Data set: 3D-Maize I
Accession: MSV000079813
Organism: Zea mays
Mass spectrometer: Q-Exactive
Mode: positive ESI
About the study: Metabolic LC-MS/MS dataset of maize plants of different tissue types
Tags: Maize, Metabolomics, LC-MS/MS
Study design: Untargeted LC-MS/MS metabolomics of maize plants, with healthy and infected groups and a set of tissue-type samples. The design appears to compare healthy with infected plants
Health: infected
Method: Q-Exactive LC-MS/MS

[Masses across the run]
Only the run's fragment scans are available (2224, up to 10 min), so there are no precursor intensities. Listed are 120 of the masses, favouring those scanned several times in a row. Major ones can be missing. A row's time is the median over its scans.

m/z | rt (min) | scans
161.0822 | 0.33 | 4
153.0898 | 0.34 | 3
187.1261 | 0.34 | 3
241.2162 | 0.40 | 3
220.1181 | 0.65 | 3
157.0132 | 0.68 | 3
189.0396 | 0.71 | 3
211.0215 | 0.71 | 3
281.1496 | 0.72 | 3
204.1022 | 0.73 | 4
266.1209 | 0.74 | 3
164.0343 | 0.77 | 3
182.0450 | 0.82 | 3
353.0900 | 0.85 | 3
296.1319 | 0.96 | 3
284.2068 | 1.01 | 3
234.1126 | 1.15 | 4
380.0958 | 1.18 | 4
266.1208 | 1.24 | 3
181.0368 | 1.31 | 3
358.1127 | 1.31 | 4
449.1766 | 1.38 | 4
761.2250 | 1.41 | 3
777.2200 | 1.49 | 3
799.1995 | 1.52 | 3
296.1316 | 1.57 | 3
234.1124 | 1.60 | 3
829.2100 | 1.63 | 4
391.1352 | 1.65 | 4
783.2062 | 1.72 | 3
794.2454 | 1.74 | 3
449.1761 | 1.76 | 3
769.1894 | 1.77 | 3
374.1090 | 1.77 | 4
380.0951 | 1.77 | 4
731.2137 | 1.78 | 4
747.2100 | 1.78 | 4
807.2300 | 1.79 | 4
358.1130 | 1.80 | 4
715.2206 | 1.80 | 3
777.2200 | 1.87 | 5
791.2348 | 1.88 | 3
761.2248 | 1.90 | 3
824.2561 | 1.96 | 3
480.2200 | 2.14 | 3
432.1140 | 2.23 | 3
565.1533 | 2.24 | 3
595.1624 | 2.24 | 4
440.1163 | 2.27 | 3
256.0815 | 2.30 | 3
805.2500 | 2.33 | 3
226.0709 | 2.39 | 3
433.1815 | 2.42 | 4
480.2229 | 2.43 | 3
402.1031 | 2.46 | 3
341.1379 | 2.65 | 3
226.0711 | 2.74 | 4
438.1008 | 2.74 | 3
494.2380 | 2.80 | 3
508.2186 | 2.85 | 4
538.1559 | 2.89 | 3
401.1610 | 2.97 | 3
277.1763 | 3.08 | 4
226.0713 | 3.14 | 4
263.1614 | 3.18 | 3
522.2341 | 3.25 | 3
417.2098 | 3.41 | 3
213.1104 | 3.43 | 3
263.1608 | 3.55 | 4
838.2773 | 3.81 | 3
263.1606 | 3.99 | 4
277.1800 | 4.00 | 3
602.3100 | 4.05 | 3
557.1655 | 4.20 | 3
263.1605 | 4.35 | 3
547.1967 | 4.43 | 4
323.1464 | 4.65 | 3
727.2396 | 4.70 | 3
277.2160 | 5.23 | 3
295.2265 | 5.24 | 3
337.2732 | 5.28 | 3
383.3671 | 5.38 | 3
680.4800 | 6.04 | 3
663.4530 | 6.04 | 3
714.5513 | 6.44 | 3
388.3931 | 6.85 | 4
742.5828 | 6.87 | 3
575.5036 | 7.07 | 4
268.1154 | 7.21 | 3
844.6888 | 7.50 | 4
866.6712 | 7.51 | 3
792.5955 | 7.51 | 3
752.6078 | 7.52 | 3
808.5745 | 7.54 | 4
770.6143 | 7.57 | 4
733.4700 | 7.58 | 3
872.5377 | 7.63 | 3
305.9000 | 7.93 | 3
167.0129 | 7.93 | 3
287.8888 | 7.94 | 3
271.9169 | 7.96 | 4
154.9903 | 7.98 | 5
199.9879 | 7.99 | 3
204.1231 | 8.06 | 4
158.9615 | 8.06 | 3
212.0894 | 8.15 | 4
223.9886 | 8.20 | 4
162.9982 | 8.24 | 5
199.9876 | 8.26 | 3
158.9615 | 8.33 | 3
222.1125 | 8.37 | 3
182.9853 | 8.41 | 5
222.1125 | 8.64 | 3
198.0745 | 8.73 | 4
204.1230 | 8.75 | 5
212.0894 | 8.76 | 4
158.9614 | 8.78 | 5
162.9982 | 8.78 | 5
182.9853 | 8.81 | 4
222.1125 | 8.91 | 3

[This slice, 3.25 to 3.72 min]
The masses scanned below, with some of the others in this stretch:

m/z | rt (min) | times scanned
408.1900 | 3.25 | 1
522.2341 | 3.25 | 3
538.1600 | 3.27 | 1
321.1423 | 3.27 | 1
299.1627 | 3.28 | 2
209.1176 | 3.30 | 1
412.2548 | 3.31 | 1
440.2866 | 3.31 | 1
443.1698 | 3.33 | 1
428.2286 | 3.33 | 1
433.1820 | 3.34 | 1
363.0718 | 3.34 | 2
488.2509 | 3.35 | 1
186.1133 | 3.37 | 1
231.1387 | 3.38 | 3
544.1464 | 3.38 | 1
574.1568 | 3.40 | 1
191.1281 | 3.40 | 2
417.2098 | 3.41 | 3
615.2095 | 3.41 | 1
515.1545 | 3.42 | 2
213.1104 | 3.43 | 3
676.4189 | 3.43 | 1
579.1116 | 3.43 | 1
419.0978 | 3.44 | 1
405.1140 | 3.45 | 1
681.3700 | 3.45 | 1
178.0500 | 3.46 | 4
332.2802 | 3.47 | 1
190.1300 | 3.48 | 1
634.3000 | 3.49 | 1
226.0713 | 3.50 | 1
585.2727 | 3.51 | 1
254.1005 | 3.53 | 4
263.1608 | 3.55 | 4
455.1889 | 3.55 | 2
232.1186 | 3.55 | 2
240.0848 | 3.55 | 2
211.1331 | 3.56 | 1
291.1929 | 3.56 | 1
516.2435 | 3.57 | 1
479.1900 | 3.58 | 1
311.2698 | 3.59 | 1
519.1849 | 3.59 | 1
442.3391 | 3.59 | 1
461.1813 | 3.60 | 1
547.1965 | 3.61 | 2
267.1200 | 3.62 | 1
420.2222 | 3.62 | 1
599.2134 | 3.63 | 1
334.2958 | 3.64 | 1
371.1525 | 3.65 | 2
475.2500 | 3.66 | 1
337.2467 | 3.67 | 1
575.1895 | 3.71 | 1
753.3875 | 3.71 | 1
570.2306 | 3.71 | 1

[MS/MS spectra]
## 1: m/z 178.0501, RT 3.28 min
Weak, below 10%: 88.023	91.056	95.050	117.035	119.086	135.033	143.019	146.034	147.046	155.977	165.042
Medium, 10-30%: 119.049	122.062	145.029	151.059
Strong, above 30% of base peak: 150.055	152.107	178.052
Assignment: Ion C9H8NO3+, likely [M+H]+ of C9H7NO3; structure open. A better scan would help confirm this.
Assigned peaks: 178.052 C9H8NO3+ (precursor); 150.055 C8H8NO2+ loss of CO; 119.049 C8H7O+ loss of CHNO2; 95.050 C6H7O+ loss of C3HNO2

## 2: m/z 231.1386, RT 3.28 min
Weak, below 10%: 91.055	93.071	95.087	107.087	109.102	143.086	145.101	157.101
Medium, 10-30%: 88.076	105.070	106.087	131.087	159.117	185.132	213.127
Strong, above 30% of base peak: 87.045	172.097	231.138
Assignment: Ion formula C15H19O2+; adduct and structure open.
Assigned peaks: 231.138 C15H19O2+ (precursor); 213.127 C15H17O+ loss of H2O; 185.132 C14H17+ loss of CH2O2; 159.117 C12H15+ loss of C3H4O2; 157.101 C12H13+ loss of C3H6O2; 145.101 C11H13+ loss of C4H6O2; 143.086 C11H11+ loss of C4H8O2; 109.102 C8H13+ loss of C7H6O2; 105.070 C8H9+ loss of C7H10O2; 93.071 C7H9+ loss of C8H10O2; 91.055 C7H7+ loss of C8H12O2; 87.045 C4H7O2+ loss of C11H12
Structure candidates, most likely first: Dehydrocostus lactone, C=C1C(=O)OC2C1CCC(=C)C1CCC(=C)C12 as [M+H]+, p=8%; Atractylenolide III, C=C1CCCC2(C)CC3(O)OC(=O)C(C)=C3CC12 as [M+H-H2O]+, p=4%; C=C1C(=O)OC2C1CCC1(C)C3CC3C(=C)C21 as [M+H]+, p=3%; something else, p=85%

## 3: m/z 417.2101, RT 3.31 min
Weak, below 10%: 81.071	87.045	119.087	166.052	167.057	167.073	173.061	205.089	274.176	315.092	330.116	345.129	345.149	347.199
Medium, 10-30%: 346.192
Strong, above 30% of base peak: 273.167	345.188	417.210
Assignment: Ion C18H34NaO9+, likely [M+Na]+ of C18H34O9; structure open. This ion alone may not settle the call.
Assigned peaks: 417.210 C18H34NaO9+ (precursor); 345.188 C15H30NaO7+ loss of C3H4O2; 273.167 C12H26NaO5+ loss of C6H8O4

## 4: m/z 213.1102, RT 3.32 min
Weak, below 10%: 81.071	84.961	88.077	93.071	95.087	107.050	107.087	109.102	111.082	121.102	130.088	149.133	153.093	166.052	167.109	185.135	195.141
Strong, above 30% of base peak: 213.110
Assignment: Ion formula probably C9H18NaO4+. This ion alone may not settle the call.

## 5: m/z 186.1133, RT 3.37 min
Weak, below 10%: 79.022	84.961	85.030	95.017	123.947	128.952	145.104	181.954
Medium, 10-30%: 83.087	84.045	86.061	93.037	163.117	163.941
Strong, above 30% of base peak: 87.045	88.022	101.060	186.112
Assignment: Ion formula probably C9H16NO3+.
Assigned peaks: 186.112 C9H16NO3+ (precursor); 101.060 C5H9O2+ loss of C4H7NO; 87.045 C4H7O2+ loss of C5H9NO; 86.061 C4H8NO+ loss of C5H8O2; 84.045 C4H6NO+ loss of C5H10O2

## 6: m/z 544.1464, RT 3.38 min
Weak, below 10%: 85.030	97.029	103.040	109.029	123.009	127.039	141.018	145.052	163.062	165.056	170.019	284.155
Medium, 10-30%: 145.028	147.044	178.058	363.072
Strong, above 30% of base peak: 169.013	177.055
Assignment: Ion C26H26NO12+, likely [M+NH4]+ of C26H22O12; structure open.
Assigned peaks: 363.072 C17H15O9+ loss of C9H11NO3; 177.055 C10H9O3+; 169.013 C7H5O5+; 147.044 C9H7O2+; 145.028 C9H5O2+; 141.018 C6H5O4+; 127.039 C6H7O3+

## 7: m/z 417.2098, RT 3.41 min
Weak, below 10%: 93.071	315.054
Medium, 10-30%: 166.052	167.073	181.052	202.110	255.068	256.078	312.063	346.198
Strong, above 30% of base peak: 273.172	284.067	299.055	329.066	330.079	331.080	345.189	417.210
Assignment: Ion formula probably C18H34NaO9+. This ion alone may not settle the call. Much of the strong signal is not assigned to this ion.

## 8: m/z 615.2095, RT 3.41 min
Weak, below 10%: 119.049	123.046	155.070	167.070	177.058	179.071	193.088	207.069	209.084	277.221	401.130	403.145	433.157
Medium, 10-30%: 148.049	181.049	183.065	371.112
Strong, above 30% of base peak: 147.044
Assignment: Ion formula probably C31H35O13+.
Assigned peaks: 401.130 C14H25O13+; 183.065 C9H11O4+; 181.049 C9H9O4+; 179.071 C10H11O3+; 167.070 C9H11O3+; 155.070 C8H11O3+; 147.044 C9H7O2+; 119.049 C8H7O+

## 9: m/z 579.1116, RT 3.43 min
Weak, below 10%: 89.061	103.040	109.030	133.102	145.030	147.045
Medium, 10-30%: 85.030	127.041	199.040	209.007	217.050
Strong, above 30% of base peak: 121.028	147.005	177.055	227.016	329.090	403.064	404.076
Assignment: Ion formula probably C27H24NaO13+.
Assigned peaks: 404.076 C19H16O10+•; 403.064 C17H16NaO10+ loss of C10H8O3; 227.016 C7H8NaO7+; 217.050 C12H9O4+; 199.040 C12H7O3+; 177.055 C10H9O3+; 147.045 C9H7O2+; 147.005 C6H4NaO3+; 145.030 C9H5O2+; 133.102 C10H13+; 121.028 C7H5O2+; 89.061 C4H9O2+

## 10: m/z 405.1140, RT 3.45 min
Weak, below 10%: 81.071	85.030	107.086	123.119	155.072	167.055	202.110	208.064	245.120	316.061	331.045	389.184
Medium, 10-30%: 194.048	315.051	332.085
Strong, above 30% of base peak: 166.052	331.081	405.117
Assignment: Unassigned.

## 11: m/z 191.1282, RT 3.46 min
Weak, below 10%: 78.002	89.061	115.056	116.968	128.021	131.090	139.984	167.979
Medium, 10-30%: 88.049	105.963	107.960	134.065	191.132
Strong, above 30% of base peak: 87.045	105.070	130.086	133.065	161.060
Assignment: Ion C9H19O4+, likely [M+H]+ of C9H18O4; structure open. Much of the strong signal is not assigned to this ion.

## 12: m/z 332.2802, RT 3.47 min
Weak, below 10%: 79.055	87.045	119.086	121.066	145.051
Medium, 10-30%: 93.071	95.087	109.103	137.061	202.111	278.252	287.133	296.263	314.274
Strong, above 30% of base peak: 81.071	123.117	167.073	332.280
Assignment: Ion formula probably C18H38NO4+. A better scan would help confirm this.

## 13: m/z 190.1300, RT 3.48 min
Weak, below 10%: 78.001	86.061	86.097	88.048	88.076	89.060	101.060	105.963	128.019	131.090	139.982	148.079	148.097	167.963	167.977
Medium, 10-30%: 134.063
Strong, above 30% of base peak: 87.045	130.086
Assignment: Small ions: 86.097 C5H12N+.

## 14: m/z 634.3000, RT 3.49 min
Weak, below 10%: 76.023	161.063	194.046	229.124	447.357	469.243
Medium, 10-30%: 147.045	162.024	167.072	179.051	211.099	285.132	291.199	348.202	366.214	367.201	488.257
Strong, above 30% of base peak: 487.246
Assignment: Ion C28H48N3O11S+, likely [M+H]+ of C28H47N3O11S; structure open. A better scan would help confirm this.
Assigned peaks: 367.201 C19H29NO6+•; 366.214 C16H32NO8+; 291.199 C15H31O3S+; 285.132 C18H21OS+; 179.051 C8H9N3S+•; 161.063 C7H13O2S+; 147.045 C9H7O2+; 76.023 C2H6NS+
Structure candidates for C28H47N3O11S [M+H]+, most likely first: CCCCCC(O)C=CC1C(SCC(NC(=O)CCC(N)C(=O)O)C(=O)NCC(=O)O)CC(O)C1CC(O)CCC(=O)O (in silico), p=11%; something else, p=89%

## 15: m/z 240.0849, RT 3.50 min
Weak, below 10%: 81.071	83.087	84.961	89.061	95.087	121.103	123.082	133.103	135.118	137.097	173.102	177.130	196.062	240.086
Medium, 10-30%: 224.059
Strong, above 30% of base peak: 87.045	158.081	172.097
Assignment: Ion C9H15NNaO5+, likely [M+Na]+ of C9H15NO5; structure open. Class: Carboxylic acids and derivatives. This ion alone may not settle the call.
Assigned peaks: 240.086 C9H15NNaO5+ (precursor); 172.097 C8H14NO3+ loss of CHNaO2; 158.081 C7H12NO3+ loss of C2H3NaO2; 89.061 C4H9O2+ loss of C5H6NNaO3; 87.045 C4H7O2+ loss of C5H8NNaO3

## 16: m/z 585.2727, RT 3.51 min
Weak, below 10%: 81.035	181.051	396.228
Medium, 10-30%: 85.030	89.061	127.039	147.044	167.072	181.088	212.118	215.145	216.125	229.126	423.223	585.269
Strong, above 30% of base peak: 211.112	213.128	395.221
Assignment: Neutral losses: C6H10O5 to 423.223. Small ions: 127.039 C6H7O3+, 81.035 C5H5O+.

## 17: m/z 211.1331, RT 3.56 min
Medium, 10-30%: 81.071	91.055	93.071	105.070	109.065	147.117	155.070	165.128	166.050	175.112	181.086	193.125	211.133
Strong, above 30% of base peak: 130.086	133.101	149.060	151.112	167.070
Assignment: Likely Jasmonic acid, CCC=CCC1C(=O)CCC1CC(=O)O (C12H18O3, [M+H]+).
Assigned peaks: 211.133 C12H19O3+ (precursor); 181.086 C10H13O3+ loss of C2H6; 175.112 C12H15O+ loss of 2 H2O; 167.070 C9H11O3+ loss of C3H8; 165.128 C11H17O+ loss of CH2O2; 155.070 C8H11O3+ (*CC1C(=O)CCC1CC(=O)O); 151.112 C10H15O+ (*C1CCC(=O)C1CC=CCC); 149.060 C9H9O2+; 147.117 C11H15+ loss of CH2O2 + H2O; 133.101 C10H13+ loss of C2H6O3; 109.065 C7H9O+ loss of C5H10O2; 105.070 C8H9+ loss of C4H10O3; 91.055 C7H7+ loss of C5H12O3; 81.071 C6H9+ loss of C6H10O3
Structure candidates for C12H18O3 [M+H]+, most likely first: Jasmonic acid, CCC=CCC1C(=O)CCC1CC(=O)O, p=79%; something else, p=21%

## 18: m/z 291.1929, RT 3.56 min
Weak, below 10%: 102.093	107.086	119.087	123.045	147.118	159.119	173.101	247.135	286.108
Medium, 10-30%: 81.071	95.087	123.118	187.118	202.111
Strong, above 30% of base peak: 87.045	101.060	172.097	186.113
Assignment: Small ions: 101.060 C5H9O2+, 87.045 C4H7O2+.

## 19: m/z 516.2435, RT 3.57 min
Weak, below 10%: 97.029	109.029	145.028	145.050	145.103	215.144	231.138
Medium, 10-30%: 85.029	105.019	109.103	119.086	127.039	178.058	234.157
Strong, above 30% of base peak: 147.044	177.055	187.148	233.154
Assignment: Ion C24H38NO11+, likely [M+NH4]+ of C24H34O11; structure open.
Assigned peaks: 233.154 C15H21O2+; 231.138 C15H19O2+; 215.144 C15H19O+; 187.148 C14H19+; 177.055 C10H9O3+; 147.044 C9H7O2+; 145.050 C6H9O4+; 145.028 C9H5O2+; 127.039 C6H7O3+; 119.086 C9H11+; 109.029 C6H5O2+; 105.019 C3H5O4+; 97.029 C5H5O2+; 85.029 C4H5O2+

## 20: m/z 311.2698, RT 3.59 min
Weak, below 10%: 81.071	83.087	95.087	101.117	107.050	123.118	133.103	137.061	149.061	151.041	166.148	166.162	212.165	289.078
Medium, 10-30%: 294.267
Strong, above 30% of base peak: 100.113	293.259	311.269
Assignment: Ion C18H35N2O2+, likely [M+H]+ of C18H34N2O2; structure open. A better scan would help confirm this.
Assigned peaks: 311.269 C18H35N2O2+ (precursor); 293.259 C18H33N2O+ loss of H2O; 212.165 C12H22NO2+ loss of C6H13N; 123.118 C9H15+ loss of C9H20N2O2; 100.113 C6H14N+
Structure candidates for C18H34N2O2 [M+H]+, most likely first: 1,8-diazacycloicosane-9,20-dione, O=C1CCCCCCCCCCC(=O)NCCCCCCN1, p=47%; something else, p=53%

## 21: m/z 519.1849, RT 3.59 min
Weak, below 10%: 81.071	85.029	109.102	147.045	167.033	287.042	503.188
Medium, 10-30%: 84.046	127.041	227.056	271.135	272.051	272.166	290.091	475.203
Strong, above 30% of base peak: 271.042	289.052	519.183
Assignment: Ion C24H32NaO11+, likely [M+Na]+ of C24H32O11; structure open.
Assigned peaks: 519.183 C24H32NaO11+ (precursor); 289.052 C9H14NaO9+; 287.042 C11H11O9+; 271.042 C9H12NaO8+; 227.056 C10H11O6+; 147.045 C9H7O2+; 109.102 C8H13+; 85.029 C4H5O2+; 81.071 C6H9+

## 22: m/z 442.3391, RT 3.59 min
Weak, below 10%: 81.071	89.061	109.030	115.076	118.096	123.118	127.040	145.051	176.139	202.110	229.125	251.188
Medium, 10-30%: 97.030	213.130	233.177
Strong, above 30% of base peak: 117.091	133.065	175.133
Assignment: Tentatively PPG (7), CC(O)COC(C)COC(C)COC(C)COC(C)COC(C)COC(C)CO or a related isomer (C21H44O8, [M+NH4]+). A better scan would help confirm this.
Assigned peaks: 233.177 C15H23NO+•; 175.133 C9H19O3+; 133.065 C9H9O+; 127.040 C6H7O3+; 123.118 C9H15+; 117.091 C6H13O2+; 115.076 C6H11O2+; 81.071 C6H9+
Structure candidates for C21H44O8 [M+NH4]+, most likely first: PPG (7), CC(O)COC(C)COC(C)COC(C)COC(C)COC(C)COC(C)CO, p=32%; OCCCOCCCOCCCOCCCOCCCOCCCOCCCO, p=7%; CC(O)COCC(C)OCC(C)OCC(C)OCC(C)OCC(C)OCC(C)O, p=5%; something else, p=56%

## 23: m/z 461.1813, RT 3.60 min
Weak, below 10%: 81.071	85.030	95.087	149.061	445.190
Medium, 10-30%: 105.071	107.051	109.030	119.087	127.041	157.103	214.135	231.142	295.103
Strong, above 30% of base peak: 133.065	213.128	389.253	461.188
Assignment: Small ions: 119.087 C9H11+.

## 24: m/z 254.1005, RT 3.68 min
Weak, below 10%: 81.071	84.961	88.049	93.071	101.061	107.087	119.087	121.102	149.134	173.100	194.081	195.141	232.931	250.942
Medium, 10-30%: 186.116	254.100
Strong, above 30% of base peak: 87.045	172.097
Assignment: Ion C10H17NNaO5+, likely [M+Na]+ of C10H17NO5; structure open. Class: Carboxylic acids and derivatives. This ion alone may not settle the call.
Assigned peaks: 254.100 C10H17NNaO5+ (precursor); 194.081 C10H12NO3+; 172.097 C8H14NO3+ loss of C2H3NaO2; 87.045 C4H7O2+ loss of C6H10NNaO3

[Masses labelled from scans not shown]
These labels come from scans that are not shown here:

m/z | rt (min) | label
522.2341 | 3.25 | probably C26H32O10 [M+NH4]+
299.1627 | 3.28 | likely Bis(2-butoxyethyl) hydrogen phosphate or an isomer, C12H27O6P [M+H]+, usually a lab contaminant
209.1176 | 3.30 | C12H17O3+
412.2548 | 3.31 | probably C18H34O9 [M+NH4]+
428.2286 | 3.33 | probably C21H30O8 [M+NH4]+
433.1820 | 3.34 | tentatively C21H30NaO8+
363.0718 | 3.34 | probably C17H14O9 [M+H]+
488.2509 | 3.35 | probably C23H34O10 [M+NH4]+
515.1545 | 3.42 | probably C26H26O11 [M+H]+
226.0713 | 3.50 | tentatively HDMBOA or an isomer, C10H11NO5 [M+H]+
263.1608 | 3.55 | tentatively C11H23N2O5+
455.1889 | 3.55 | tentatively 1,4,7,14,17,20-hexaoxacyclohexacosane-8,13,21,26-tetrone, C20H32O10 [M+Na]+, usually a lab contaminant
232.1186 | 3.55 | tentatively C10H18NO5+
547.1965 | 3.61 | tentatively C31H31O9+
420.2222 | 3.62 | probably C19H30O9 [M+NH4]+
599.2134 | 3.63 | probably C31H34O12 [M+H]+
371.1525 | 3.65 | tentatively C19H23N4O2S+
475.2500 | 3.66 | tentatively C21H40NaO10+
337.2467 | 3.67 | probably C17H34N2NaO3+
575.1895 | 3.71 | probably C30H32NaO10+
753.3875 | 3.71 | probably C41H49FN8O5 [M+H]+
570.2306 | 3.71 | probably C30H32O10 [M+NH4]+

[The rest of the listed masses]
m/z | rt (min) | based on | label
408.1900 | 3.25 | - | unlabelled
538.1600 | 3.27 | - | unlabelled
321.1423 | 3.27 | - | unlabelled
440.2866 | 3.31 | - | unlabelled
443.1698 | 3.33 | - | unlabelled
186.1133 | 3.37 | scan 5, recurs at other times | tentatively C9H16NO3+ (perhaps background, or a peak's tail)
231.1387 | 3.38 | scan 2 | C15H19O2+
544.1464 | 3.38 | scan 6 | probably C26H22O12 [M+NH4]+
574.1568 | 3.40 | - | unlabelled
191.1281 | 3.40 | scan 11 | probably C9H18O4 [M+H]+ (the spectrum may be mixed)
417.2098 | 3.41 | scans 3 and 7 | probably C18H34O9 [M+Na]+
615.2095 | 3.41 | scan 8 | tentatively C31H35O13+
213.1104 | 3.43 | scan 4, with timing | probably [M+Na]+ of the molecule that gives 191.1281 (C9H18O4)
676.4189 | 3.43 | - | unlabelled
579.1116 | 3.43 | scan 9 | tentatively C27H24NaO13+
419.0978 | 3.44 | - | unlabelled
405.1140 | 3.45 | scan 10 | unlabelled
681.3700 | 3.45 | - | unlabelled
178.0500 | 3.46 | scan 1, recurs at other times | probably C9H7NO3 [M+H]+ (perhaps background, or a peak's tail)
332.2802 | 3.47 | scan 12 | tentatively C18H38NO4+
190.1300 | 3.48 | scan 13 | unlabelled
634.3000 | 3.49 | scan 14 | probably C28H47N3O11S [M+H]+
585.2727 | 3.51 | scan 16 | unlabelled
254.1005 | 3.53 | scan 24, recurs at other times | probably C10H17NO5 [M+Na]+ (perhaps background, or a peak's tail)
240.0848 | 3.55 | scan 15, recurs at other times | probably C9H15NO5 [M+Na]+ (perhaps background, or a peak's tail)
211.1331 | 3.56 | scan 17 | likely Jasmonic acid, C12H18O3 [M+H]+
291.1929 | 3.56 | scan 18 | unlabelled
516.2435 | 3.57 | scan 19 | probably C24H34O11 [M+NH4]+
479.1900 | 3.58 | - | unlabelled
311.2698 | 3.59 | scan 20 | probably C18H34N2O2 [M+H]+
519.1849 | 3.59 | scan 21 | probably C24H32O11 [M+Na]+
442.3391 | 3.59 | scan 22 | tentatively PPG (7) or an isomer, C21H44O8 [M+NH4]+, usually a lab contaminant
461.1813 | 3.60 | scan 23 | unlabelled
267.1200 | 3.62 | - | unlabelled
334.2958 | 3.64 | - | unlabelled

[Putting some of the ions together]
- At 3.40 min, 2 masses probably come from one molecule, C9H18O4: 191.1281 [M+H]+ and 213.1104 [M+Na]+.